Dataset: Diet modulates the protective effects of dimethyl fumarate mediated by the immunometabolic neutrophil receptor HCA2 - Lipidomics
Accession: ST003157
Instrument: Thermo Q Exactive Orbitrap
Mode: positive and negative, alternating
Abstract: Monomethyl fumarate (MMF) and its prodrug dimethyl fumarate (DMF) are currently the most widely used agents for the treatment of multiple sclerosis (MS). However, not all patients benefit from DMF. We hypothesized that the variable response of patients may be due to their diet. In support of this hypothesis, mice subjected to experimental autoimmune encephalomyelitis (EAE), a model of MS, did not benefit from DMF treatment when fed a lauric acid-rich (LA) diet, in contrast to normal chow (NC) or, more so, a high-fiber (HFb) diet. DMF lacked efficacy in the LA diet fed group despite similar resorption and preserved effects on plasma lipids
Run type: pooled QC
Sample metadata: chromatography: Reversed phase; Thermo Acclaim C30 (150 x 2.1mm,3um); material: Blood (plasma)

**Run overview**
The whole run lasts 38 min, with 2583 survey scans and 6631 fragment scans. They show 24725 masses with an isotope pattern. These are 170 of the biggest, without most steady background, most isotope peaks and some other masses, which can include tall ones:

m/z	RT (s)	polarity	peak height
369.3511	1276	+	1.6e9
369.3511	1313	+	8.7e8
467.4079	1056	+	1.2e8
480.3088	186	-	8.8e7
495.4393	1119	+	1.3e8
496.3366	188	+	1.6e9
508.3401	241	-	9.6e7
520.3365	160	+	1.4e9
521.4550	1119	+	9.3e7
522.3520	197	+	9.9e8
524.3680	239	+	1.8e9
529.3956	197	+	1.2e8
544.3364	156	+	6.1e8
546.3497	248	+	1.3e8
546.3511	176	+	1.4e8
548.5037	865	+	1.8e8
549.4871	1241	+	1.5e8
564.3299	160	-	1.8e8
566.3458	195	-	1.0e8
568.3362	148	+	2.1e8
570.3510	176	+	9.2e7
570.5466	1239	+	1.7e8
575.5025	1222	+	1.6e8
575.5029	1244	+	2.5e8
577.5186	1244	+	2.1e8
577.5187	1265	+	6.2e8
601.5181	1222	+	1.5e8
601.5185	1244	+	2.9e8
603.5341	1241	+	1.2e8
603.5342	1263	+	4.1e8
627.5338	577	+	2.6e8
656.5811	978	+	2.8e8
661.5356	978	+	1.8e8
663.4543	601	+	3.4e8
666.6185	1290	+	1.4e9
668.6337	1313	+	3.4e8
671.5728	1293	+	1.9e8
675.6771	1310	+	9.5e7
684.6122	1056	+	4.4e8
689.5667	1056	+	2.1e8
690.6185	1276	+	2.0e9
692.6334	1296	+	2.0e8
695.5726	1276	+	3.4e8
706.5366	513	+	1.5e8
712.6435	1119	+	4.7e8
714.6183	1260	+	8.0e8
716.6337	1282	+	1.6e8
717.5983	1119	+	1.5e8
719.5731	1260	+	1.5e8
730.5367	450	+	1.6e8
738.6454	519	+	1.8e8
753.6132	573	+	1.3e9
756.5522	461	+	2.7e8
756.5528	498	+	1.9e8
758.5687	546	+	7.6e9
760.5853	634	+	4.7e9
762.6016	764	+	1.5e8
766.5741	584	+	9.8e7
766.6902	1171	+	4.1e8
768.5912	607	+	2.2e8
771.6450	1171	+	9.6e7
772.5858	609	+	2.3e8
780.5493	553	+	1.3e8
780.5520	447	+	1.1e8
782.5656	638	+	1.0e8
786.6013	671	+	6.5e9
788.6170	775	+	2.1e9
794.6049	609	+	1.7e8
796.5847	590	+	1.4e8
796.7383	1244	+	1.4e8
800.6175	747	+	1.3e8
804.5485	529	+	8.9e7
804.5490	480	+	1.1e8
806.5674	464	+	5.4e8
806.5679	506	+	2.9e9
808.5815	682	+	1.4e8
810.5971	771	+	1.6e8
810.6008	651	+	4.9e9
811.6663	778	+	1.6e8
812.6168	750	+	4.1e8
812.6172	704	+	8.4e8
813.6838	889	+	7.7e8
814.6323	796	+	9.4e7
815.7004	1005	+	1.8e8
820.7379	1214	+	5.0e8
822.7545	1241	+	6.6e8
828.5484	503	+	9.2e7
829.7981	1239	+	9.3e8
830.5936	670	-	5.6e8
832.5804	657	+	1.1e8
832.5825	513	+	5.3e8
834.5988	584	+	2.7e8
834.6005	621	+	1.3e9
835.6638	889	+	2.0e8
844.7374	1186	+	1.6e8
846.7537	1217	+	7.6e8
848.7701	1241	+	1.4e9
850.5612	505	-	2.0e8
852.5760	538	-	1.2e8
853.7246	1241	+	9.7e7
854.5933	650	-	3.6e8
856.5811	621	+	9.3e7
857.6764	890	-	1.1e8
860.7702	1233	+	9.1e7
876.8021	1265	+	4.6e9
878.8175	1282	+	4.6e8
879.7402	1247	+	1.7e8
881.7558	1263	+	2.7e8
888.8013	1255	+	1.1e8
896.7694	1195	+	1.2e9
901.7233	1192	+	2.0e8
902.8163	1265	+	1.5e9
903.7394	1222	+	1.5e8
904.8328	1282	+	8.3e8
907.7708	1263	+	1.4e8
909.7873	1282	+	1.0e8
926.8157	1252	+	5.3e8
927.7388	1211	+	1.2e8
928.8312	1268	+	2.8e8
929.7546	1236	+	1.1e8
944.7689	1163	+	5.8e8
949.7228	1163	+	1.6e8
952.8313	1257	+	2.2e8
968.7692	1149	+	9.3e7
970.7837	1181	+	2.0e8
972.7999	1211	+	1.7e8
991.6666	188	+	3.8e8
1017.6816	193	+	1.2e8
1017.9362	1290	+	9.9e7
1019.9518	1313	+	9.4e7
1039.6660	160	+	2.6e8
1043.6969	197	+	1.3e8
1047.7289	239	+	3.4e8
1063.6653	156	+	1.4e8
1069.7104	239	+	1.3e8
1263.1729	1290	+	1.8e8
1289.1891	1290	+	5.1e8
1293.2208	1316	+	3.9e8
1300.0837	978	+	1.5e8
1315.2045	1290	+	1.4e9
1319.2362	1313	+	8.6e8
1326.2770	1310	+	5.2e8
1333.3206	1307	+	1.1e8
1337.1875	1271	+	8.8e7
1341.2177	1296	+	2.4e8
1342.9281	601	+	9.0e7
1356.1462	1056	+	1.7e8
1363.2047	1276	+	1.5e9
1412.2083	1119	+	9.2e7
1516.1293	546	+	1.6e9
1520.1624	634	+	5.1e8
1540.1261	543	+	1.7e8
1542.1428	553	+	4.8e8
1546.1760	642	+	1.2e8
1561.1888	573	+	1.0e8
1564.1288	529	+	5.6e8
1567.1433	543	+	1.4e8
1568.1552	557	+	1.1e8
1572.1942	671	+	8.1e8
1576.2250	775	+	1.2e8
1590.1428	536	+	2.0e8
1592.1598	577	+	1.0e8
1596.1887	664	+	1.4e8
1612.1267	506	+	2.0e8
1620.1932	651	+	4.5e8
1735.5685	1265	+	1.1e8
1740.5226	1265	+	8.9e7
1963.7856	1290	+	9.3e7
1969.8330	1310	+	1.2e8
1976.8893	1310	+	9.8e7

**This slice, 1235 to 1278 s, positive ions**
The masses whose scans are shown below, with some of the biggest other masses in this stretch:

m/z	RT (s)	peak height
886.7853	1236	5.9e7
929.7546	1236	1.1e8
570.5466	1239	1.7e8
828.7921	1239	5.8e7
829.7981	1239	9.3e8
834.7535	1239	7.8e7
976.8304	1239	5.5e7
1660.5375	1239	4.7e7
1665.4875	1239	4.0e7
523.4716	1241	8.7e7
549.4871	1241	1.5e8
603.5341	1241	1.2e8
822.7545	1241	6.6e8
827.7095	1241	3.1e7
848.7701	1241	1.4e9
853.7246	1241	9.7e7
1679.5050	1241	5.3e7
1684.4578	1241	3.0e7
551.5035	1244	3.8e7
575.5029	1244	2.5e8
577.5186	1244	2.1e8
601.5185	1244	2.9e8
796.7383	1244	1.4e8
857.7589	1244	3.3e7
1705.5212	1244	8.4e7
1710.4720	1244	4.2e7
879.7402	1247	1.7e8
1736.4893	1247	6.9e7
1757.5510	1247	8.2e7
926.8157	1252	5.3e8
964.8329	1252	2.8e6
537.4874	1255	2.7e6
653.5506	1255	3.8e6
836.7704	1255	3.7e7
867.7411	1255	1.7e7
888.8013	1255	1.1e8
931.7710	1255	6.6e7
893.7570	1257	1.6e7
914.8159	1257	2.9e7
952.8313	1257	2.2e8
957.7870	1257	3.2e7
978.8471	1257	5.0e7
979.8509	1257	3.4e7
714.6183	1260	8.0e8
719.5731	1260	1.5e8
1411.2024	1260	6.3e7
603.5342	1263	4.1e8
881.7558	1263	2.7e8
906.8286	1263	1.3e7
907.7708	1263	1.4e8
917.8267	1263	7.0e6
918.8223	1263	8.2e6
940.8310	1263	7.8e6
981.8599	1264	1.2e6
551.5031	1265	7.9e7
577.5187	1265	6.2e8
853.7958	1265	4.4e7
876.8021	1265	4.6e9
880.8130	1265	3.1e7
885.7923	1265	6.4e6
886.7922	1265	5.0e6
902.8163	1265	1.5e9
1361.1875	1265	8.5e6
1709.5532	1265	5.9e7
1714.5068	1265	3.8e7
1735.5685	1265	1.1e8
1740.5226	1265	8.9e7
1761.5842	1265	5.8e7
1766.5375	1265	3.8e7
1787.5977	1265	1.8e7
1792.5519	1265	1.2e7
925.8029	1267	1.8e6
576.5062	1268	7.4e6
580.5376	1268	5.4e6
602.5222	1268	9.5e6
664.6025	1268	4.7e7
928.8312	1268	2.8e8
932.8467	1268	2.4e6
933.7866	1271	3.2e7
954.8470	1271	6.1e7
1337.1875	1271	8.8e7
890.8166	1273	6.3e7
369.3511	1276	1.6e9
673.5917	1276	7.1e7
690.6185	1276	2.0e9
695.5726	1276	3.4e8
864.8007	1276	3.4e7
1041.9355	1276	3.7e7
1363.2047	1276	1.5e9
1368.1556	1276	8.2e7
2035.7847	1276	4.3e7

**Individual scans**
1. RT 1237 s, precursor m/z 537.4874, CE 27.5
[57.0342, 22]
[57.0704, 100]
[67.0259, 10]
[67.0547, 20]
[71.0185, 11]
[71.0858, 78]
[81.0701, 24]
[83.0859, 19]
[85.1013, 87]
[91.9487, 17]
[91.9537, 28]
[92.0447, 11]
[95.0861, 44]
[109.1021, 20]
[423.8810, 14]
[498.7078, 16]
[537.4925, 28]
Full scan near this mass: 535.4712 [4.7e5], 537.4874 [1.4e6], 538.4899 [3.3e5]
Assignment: Assigned ions: 85.1013 C6H13+, 57.0704 C4H9+. Ion formula probably C34H65O4+.

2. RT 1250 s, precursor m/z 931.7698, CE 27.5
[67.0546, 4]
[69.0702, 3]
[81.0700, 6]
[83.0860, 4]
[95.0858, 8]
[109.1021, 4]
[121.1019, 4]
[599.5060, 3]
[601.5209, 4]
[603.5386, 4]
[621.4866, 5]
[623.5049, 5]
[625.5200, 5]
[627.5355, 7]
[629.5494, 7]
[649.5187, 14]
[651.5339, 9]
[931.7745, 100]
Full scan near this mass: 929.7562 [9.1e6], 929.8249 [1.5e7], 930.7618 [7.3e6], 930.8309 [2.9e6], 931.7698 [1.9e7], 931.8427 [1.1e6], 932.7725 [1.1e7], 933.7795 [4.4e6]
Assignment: Likely formula C59H104O6 ([M+Na]+, ion C59H104NaO6+). Likely class: Glycerolipids.

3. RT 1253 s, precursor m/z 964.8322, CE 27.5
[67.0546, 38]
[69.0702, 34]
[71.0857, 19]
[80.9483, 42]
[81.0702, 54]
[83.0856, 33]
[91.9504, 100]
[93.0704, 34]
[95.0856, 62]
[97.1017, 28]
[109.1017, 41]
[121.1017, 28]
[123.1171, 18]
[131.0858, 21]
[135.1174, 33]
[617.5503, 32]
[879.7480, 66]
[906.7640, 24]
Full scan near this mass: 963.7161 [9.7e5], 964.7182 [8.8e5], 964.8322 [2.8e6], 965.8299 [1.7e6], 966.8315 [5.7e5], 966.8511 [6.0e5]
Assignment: Fragments: 879.7480 C57H99O6+, 109.1017 C8H13+, 95.0856 C7H11+, 81.0702 C6H9+, 69.0702 C5H9+, 67.0546 C5H7+. Ion formula probably C62H110NO6+.

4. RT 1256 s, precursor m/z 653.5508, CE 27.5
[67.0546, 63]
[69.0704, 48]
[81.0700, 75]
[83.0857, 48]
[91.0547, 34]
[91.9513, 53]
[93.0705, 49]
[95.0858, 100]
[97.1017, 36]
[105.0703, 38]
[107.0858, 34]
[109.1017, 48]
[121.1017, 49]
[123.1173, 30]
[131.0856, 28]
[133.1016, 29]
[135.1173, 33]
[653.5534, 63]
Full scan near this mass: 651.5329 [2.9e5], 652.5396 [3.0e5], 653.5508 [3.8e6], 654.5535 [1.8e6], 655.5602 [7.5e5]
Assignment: Ion formula C43H73O4+; adduct and structure open. Likely class: Glycerolipids.

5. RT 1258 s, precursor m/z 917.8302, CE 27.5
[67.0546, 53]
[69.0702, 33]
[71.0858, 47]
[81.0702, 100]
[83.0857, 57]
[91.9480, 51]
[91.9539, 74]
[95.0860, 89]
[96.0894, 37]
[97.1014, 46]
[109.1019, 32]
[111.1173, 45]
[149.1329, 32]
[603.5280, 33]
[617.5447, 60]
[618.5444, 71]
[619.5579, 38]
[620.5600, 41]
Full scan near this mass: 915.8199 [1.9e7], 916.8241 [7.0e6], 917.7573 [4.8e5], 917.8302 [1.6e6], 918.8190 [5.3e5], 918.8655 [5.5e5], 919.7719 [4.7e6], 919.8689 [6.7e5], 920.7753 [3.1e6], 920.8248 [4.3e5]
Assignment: Ion formula C57H109N2O6+; adduct and structure open. Another ion of the same compound would help confirm this.

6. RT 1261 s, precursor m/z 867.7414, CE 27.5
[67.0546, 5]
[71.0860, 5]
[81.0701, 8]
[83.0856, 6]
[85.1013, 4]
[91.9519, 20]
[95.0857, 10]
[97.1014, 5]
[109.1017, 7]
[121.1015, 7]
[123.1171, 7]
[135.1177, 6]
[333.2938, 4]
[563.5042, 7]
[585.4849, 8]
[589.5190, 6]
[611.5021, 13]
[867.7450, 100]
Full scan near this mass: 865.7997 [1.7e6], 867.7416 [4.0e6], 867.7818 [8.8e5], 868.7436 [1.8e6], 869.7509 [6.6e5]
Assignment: Ion formula C54H100NaO6+; adduct and structure open. Likely class: Glycerolipids. Another ion of the same compound would help confirm this.

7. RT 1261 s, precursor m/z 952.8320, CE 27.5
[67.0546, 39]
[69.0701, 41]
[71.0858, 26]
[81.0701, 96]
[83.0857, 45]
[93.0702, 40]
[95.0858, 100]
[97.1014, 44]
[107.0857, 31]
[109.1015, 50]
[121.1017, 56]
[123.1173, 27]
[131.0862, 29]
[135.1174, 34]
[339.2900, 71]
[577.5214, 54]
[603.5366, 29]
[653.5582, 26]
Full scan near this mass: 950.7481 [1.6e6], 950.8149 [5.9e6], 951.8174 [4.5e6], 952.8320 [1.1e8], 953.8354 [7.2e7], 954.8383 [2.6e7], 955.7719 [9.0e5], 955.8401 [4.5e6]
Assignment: Fragments: 339.2900 C21H39O3+, 121.1017 C9H13+, 95.0858 C7H11+, 81.0701 C6H9+. Ion formula C61H110NO6+; adduct and structure open. Likely class: Glycerolipids.

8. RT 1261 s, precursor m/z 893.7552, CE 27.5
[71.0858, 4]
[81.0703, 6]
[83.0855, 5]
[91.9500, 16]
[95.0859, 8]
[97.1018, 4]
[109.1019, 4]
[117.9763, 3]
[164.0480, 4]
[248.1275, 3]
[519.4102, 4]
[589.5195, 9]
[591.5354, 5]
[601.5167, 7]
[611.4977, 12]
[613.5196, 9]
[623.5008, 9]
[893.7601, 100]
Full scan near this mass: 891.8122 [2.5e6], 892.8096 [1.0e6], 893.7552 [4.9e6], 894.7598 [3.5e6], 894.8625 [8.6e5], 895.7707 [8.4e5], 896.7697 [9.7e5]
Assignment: Fragments: 623.5008 C39H68NaO4+, 95.0859 C7H11+. Ion formula probably C56H102NaO6+. Likely class: Glycerolipids.

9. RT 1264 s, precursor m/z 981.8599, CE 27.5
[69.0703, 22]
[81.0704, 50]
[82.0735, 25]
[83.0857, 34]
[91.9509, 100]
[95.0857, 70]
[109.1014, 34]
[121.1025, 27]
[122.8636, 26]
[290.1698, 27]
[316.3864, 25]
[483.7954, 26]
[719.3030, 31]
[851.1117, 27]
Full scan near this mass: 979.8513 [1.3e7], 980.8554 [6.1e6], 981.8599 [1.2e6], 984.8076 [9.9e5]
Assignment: Ion formula probably C62H113N2O6+. Another ion of the same compound would help confirm this.

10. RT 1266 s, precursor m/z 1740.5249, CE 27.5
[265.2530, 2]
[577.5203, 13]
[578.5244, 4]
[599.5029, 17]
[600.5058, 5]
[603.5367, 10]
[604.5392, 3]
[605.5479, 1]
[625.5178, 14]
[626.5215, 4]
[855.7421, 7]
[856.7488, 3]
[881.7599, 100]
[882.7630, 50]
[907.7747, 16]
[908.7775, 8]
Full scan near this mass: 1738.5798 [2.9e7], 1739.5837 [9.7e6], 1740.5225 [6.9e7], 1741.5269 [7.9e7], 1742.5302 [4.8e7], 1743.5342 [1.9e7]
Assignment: Ion formula C110H204NaO12+; adduct and structure open. Another ion of the same compound would help confirm this. Much of the strong signal is not assigned to this ion.

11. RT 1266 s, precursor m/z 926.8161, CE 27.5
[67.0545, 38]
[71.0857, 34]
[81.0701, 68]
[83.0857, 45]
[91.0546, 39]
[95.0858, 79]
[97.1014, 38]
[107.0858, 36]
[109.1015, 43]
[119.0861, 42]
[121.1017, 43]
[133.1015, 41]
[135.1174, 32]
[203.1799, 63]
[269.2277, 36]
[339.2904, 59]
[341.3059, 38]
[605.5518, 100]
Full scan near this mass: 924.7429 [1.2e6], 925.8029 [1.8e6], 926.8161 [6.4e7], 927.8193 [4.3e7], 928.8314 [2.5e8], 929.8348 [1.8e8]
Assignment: This mass peaks at the same time as that of scan 2, and together they fit one molecule, C59H104O6, as [M+Na]+ there and [M+NH4]+ here. Level 3: TG 56:5 | C59H104O6 | [M+NH4]+.

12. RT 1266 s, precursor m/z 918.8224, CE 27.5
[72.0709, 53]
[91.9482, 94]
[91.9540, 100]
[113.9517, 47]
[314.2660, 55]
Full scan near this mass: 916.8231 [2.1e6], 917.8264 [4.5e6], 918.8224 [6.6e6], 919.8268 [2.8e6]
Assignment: Ion formula probably C58H110NO6+. What was isolated is the M+2 isotope of that ion.

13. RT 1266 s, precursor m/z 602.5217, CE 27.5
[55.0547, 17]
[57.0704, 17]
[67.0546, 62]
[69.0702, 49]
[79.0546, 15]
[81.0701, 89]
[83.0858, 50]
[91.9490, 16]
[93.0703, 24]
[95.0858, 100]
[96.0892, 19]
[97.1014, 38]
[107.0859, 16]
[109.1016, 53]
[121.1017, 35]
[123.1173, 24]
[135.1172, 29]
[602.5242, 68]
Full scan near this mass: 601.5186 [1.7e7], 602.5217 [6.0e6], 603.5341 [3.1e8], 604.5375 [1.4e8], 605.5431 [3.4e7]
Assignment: Ion formula probably C39H69O4+.

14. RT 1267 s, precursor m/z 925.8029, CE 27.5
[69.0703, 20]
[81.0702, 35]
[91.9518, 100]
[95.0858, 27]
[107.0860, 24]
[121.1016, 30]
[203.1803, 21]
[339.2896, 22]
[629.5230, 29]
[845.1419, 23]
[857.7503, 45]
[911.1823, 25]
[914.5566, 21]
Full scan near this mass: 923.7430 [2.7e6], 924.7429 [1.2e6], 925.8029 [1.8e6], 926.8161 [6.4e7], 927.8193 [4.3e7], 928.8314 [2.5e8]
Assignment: Ion formula probably C59H106NO6+. Likely class: Glycerolipids. What was isolated is the M+1 isotope of that ion.

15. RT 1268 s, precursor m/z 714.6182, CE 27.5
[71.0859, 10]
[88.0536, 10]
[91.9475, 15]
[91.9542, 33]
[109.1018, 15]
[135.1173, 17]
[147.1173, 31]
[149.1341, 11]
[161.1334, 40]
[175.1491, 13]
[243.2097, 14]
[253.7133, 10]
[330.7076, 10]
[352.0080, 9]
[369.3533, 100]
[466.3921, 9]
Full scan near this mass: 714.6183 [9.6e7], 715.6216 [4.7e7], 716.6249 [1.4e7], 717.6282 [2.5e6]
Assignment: Fragments are those of a cholesteryl ester. Mass fits CE 22:6, C49H76O2, as [M+NH4]+.

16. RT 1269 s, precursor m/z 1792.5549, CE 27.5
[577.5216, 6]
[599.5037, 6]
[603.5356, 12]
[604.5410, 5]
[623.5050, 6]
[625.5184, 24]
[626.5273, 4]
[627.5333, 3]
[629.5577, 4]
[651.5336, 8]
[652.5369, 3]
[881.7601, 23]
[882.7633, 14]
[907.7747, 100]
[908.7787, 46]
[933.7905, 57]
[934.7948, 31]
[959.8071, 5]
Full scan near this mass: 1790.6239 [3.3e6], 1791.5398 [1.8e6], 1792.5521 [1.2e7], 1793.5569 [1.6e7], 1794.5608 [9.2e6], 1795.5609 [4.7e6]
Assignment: Ion formula C114H208NaO12+; adduct and structure open. Another ion of the same compound would help confirm this. Much of the strong signal is not assigned to this ion.

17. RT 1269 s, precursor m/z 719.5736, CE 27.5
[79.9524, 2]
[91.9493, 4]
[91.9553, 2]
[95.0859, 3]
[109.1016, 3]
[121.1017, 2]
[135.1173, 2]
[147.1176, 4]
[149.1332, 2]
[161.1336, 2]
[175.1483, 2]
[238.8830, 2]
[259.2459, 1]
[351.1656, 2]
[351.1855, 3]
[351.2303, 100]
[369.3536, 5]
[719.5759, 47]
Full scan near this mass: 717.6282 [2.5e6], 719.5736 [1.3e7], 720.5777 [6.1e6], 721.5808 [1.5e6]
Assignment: Appears at about the same time as scan 15, and together they fit one molecule, C49H76O2, as [M+NH4]+ there and [M+Na]+ here. Likely the lipid CE 22:6 (C49H76O2, [M+Na]+).

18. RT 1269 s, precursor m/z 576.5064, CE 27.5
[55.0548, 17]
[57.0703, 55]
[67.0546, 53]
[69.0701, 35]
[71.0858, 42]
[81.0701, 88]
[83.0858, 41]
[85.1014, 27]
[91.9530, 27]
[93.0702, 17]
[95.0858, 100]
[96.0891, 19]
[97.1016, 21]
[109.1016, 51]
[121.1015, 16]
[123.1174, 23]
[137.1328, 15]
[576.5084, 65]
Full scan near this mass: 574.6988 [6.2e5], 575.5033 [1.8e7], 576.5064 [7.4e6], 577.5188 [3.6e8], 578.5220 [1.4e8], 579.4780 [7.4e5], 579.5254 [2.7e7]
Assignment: Low-mass fragments fit 109.1016 C8H13+, 95.0858 C7H11+, 81.0701 C6H9+, 67.0546 C5H7+, 57.0703 C4H9+.

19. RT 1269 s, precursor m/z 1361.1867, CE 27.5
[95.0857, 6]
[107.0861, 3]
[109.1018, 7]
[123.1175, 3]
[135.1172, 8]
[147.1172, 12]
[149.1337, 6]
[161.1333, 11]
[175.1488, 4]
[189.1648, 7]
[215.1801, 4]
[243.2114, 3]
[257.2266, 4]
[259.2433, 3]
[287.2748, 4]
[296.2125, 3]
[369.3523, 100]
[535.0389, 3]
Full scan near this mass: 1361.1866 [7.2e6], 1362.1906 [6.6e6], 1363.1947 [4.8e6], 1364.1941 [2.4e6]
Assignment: Low-mass fragments fit 161.1333 C12H17+, 149.1337 C11H17+, 147.1172 C11H15+, 135.1172 C10H15+, 109.1018 C8H13+.

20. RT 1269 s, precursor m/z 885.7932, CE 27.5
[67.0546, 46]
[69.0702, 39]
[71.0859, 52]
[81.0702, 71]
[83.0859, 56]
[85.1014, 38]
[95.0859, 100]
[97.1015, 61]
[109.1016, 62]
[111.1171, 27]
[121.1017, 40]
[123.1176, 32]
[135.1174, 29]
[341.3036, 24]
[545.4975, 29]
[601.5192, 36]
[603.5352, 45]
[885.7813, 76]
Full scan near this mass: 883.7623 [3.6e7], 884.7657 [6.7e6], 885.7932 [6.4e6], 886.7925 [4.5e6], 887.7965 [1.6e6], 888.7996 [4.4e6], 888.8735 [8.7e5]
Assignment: Likely formula C57H104O6 ([M+H]+, ion C57H105O6+). Likely class: Glycerolipids. A better scan would help confirm this.

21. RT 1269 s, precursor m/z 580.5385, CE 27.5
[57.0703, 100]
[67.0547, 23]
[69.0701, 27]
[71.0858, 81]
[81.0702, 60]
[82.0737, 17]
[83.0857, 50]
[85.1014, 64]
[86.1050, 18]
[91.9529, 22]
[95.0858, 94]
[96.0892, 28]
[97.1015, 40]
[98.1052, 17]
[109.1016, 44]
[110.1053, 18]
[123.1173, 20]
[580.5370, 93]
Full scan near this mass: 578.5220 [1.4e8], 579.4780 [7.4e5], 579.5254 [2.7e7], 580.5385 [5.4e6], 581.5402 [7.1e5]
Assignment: Low-mass fragments fit 95.0858 C7H11+, 85.1014 C6H13+, 81.0702 C6H9+, 71.0858 C5H11+, 57.0703 C4H9+.

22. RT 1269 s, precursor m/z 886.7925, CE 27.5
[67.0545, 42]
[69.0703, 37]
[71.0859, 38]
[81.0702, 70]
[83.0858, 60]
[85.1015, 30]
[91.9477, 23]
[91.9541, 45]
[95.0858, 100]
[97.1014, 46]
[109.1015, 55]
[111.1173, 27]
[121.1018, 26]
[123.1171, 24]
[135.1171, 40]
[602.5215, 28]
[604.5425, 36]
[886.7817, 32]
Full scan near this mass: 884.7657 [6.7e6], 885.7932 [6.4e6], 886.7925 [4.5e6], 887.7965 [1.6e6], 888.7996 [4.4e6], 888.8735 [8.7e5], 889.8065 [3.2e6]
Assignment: Ion formula probably C56H104NO6+.

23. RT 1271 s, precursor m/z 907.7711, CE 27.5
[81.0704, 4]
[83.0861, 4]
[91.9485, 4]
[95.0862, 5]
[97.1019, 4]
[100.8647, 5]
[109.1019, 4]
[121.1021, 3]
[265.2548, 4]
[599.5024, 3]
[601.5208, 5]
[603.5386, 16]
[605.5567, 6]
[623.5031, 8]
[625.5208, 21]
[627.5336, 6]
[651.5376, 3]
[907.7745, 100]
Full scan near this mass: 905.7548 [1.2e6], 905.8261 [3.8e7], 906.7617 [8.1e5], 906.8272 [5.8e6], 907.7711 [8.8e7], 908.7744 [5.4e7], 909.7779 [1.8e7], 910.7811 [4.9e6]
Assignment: Appears at about the same time as scan 20, and together they fit one molecule, C57H104O6, as [M+H]+ there and [M+Na]+ here. The ion is then C57H104NaO6+.

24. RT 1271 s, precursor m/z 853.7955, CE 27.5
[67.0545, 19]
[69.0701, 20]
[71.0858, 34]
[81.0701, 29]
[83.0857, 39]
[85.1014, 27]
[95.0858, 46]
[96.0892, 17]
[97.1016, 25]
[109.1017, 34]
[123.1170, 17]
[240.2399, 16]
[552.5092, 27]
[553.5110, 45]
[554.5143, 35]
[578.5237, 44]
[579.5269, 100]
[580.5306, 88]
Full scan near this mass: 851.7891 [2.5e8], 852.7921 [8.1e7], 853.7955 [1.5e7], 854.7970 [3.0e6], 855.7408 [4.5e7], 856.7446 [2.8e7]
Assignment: Ion formula probably C52H105N2O6+. Another ion of the same compound would help confirm this.

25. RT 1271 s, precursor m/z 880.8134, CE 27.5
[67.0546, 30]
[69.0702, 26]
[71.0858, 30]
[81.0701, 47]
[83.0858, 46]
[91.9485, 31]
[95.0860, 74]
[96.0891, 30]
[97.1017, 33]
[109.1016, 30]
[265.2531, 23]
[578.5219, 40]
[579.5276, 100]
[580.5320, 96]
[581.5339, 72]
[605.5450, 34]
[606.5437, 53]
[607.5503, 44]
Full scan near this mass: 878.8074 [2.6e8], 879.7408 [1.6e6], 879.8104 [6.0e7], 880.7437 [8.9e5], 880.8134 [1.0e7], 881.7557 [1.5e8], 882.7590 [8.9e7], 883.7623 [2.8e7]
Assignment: Low-mass fragments fit 97.1017 C7H13+, 95.0860 C7H11+, 83.0858 C6H11+, 81.0701 C6H9+, 71.0858 C5H11+.

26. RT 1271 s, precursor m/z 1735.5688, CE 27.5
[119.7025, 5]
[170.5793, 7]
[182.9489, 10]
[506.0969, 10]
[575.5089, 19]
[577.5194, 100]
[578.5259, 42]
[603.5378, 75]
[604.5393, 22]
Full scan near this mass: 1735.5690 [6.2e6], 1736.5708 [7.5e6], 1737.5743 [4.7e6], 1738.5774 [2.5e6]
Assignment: Ion formula C110H208NO12+; adduct and structure open. Another ion of the same compound would help confirm this. Much of the strong signal is not assigned to this ion.

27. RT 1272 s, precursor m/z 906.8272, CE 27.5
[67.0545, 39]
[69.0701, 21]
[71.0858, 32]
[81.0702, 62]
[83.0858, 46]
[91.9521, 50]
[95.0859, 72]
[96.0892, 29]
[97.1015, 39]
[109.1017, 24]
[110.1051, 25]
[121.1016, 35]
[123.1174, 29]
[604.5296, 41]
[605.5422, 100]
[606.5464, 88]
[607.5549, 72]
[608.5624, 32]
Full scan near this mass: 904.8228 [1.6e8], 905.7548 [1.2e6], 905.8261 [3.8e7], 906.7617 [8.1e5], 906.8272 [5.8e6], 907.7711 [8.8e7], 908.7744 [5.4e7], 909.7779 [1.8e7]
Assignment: Low-mass fragments fit 97.1015 C7H13+, 95.0859 C7H11+, 83.0858 C6H11+, 81.0702 C6H9+, 67.0545 C5H7+.

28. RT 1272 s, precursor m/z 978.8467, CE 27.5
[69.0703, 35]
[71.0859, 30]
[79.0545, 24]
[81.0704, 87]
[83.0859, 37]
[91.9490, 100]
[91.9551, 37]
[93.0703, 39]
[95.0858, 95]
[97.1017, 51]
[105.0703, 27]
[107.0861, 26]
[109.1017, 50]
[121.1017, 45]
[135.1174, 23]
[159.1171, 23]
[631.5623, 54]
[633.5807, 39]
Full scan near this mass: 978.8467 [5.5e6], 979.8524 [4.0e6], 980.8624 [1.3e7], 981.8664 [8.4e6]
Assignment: Fragment formulas: 121.1017 C9H13+, 109.1017 C8H13+, 97.1017 C7H13+, 95.0858 C7H11+, 93.0703 C7H9+, 81.0704 C6H9+. Ion formula C63H112NO6+; adduct and structure open. Likely class: Glycerolipids.

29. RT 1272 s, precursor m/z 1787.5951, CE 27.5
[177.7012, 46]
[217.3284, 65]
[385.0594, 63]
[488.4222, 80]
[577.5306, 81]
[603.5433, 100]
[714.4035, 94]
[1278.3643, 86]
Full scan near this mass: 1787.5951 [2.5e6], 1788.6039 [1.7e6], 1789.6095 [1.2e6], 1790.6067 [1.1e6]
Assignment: Ion formula C114H212NO12+; adduct and structure open. Another ion of the same compound would help confirm this. Much of the strong signal is not assigned to this ion.

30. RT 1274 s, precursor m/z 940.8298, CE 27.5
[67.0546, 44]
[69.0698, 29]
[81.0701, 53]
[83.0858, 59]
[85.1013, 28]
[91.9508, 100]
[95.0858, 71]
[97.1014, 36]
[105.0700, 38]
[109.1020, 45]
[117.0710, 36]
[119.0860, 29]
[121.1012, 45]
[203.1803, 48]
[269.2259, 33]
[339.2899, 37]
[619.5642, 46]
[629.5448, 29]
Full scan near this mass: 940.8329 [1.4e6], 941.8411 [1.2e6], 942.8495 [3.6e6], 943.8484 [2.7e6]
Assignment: Fragments: 95.0858 C7H11+, 83.0858 C6H11+. Ion formula probably C60H110NO6+. Likely class: Glycerolipids.

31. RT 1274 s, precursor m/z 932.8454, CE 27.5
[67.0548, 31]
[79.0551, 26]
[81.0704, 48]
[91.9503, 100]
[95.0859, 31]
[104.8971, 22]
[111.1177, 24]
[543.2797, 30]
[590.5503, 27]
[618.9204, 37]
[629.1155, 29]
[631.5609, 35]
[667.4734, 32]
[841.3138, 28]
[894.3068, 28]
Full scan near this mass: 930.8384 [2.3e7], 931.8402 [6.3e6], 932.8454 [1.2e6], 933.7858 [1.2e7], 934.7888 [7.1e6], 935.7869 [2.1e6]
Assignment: Low-mass fragments fit 111.1177 C8H15+, 95.0859 C7H11+, 81.0704 C6H9+, 79.0551 C6H7+, 67.0548 C5H7+.

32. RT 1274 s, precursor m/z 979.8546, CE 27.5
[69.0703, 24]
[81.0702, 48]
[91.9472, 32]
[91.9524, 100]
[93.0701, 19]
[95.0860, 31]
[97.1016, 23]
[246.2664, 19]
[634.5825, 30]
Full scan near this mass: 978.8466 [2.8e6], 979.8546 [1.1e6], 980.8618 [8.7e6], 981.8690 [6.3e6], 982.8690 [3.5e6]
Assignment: Ion formula probably C63H112NO6+. What was isolated is the M+1 isotope of that ion.

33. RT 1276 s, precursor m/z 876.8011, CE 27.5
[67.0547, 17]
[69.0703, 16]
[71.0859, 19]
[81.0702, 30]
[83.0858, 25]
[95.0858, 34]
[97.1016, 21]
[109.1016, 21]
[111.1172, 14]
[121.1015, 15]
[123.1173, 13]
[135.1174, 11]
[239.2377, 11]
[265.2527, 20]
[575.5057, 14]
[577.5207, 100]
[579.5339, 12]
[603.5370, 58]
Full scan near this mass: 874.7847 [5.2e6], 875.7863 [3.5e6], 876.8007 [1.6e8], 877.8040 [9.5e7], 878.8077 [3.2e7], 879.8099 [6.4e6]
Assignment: Lipid: TG 52:2 (C55H102O6, [M+NH4]+).

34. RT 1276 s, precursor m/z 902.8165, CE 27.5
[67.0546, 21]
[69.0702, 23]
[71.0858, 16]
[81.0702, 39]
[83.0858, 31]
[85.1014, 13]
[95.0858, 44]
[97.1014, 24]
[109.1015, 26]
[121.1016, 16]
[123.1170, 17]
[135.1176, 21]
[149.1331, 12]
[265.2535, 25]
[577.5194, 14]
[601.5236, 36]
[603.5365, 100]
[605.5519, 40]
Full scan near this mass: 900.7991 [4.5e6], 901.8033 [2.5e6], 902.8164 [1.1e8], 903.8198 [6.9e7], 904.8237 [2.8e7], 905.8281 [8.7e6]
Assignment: Elutes with scan 20, and the two masses fit one molecule, C57H104O6, as [M+H]+ there and [M+NH4]+ here. Assigned ions: 605.5519 C39H73O4+, 603.5365 C39H71O4+, 601.5236 C39H69O4+, 95.0858 C7H11+, 83.0858 C6H11+, 81.0702 C6H9+. Level 3: TG 54:3 | C57H104O6 | [M+NH4]+.

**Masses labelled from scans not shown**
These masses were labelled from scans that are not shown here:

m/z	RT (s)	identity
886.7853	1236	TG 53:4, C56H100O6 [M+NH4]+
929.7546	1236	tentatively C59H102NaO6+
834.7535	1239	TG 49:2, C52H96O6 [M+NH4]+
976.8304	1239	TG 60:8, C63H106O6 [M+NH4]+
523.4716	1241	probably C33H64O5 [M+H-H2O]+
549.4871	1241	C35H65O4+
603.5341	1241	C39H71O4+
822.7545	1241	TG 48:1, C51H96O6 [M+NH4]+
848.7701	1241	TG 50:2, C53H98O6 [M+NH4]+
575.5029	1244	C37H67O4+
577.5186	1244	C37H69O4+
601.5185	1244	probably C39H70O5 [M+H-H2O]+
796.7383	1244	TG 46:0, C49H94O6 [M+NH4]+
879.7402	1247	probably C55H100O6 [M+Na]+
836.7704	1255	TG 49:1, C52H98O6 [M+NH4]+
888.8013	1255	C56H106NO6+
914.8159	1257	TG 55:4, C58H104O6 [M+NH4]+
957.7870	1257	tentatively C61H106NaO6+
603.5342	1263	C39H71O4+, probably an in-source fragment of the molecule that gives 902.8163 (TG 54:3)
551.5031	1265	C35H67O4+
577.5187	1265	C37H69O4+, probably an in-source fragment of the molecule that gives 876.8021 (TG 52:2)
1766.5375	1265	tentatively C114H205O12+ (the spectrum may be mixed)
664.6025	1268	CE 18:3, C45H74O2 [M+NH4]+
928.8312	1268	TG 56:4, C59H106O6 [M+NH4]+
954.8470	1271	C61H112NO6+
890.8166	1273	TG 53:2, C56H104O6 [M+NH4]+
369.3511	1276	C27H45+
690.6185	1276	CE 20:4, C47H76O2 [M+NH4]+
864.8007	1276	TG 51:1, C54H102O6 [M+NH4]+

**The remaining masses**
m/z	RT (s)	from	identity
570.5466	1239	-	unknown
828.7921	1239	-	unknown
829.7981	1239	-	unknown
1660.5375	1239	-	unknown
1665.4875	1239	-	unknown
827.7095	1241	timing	probably [M+Na]+ of the molecule that gives 822.7545 (TG 48:1)
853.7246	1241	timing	probably [M+Na]+ of the molecule that gives 848.7701 (TG 50:2)
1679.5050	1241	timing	probably [2M+NH4]+ of the molecule that gives 848.7701 (TG 50:2)
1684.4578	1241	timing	probably [2M+Na]+ of the molecule that gives 848.7701 (TG 50:2)
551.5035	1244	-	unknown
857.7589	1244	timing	probably [M+H]+ of the molecule that gives 879.7402 (C55H100O6)
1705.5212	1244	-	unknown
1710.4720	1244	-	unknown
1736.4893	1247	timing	probably [2M+Na]+ of the molecule that gives 879.7402 (C55H100O6)
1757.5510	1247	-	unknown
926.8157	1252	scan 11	TG 56:5, C59H104O6 [M+NH4]+
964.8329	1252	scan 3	tentatively C62H110NO6+
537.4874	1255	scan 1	tentatively C34H65O4+
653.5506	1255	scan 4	C43H73O4+
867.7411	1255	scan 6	probably C54H100NaO6+
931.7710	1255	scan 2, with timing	probably [M+Na]+ of the molecule that gives 926.8157 (TG 56:5)
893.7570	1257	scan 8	tentatively C56H102NaO6+
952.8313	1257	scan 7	C61H110NO6+
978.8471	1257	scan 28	C63H112NO6+
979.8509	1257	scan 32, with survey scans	probably an isotope peak of 978.8471
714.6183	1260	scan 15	CE 22:6, C49H76O2 [M+NH4]+
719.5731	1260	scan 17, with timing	probably [M+Na]+ of the molecule that gives 714.6183 (CE 22:6)
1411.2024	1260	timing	probably [2M+NH4]+ of the molecule that gives 714.6183 (CE 22:6)
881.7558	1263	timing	probably [M+Na]+ of the molecule that gives 876.8021 (TG 52:2)
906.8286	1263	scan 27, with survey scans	probably an isotope peak of 902.8163
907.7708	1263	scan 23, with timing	probably [M+Na]+ of the molecule that gives 902.8163 (TG 54:3)
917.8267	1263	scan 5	probably C57H109N2O6+
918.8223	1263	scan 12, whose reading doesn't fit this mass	unknown
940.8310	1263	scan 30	tentatively C60H110NO6+
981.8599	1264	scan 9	tentatively C62H113N2O6+
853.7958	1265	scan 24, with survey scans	probably an isotope peak of 850.7864, and not the ion that its scan alone suggests
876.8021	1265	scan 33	TG 52:2, C55H102O6 [M+NH4]+
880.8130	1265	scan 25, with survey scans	probably an isotope peak of 876.8021
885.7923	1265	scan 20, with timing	probably [M+H]+ of the molecule that gives 902.8163 (TG 54:3)
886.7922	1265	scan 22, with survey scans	probably an isotope peak of 885.7923, and not the ion that its scan alone suggests
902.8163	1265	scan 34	TG 54:3, C57H104O6 [M+NH4]+
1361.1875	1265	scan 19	unknown
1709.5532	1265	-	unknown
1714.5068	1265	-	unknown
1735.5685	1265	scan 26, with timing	probably [2M+NH4]+ of the molecule that gives 876.8021 (TG 52:2)
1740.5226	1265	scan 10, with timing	probably [2M+Na]+ of the molecule that gives 876.8021 (TG 52:2)
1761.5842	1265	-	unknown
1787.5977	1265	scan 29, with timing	probably [2M+NH4]+ of the molecule that gives 902.8163 (TG 54:3)
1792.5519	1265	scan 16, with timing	probably [2M+Na]+ of the molecule that gives 902.8163 (TG 54:3)
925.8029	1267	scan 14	perhaps an isotope peak of C59H106NO6+
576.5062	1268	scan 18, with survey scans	probably an isotope peak of 575.5032
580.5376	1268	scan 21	unknown
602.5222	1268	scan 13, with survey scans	probably an isotope peak of 601.5186
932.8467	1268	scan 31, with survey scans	probably an isotope peak of 928.8312
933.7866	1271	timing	probably [M+Na]+ of the molecule that gives 928.8312 (TG 56:4)
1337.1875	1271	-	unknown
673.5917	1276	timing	probably [M+H]+ of the molecule that gives 690.6185 (CE 20:4)
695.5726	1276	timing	probably [M+Na]+ of the molecule that gives 690.6185 (CE 20:4)
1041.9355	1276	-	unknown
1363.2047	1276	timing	probably [2M+NH4]+ of the molecule that gives 690.6185 (CE 20:4)
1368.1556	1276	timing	probably [2M+Na]+ of the molecule that gives 690.6185 (CE 20:4)
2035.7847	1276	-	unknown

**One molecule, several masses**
- At 1241 s, 4 masses probably come from one molecule, TG 50:2 (C53H98O6): 848.7701 [M+NH4]+, 853.7246 [M+Na]+, 1684.4578 [2M+Na]+ and 1679.5050 [2M+NH4]+.
- At 1241 s, 2 masses probably come from one molecule, TG 48:1 (C51H96O6): 822.7545 [M+NH4]+ and 827.7095 [M+Na]+.
- At 1247 s, 3 masses probably come from one molecule, C55H100O6: 879.7402 [M+Na]+, 857.7589 [M+H]+ and 1736.4893 [2M+Na]+.
- At 1252 s, 2 masses probably come from one molecule, TG 56:5 (C59H104O6): 926.8157 [M+NH4]+ and 931.7710 [M+Na]+.
- At 1260 s, 3 masses probably come from one molecule, CE 22:6 (C49H76O2): 714.6183 [M+NH4]+, 719.5731 [M+Na]+ and 1411.2024 [2M+NH4]+.
- At 1265 s, 5 masses probably come from one molecule, TG 52:2 (C55H102O6): 876.8021 [M+NH4]+, 881.7558 [M+Na]+, 1740.5226 [2M+Na]+, 1735.5685 [2M+NH4]+ and 577.5187 fragment.
- At 1265 s, 6 masses probably come from one molecule, TG 54:3 (C57H104O6): 902.8163 [M+NH4]+, 885.7923 [M+H]+, 907.7708 [M+Na]+, 1792.5519 [2M+Na]+, 1787.5977 [2M+NH4]+ and 603.5342 fragment.
- At 1268 s, 2 masses probably come from one molecule, TG 56:4 (C59H106O6): 928.8312 [M+NH4]+ and 933.7866 [M+Na]+.
- At 1276 s, 5 masses probably come from one molecule, CE 20:4 (C47H76O2): 690.6185 [M+NH4]+, 673.5917 [M+H]+, 695.5726 [M+Na]+, 1368.1556 [2M+Na]+ and 1363.2047 [2M+NH4]+.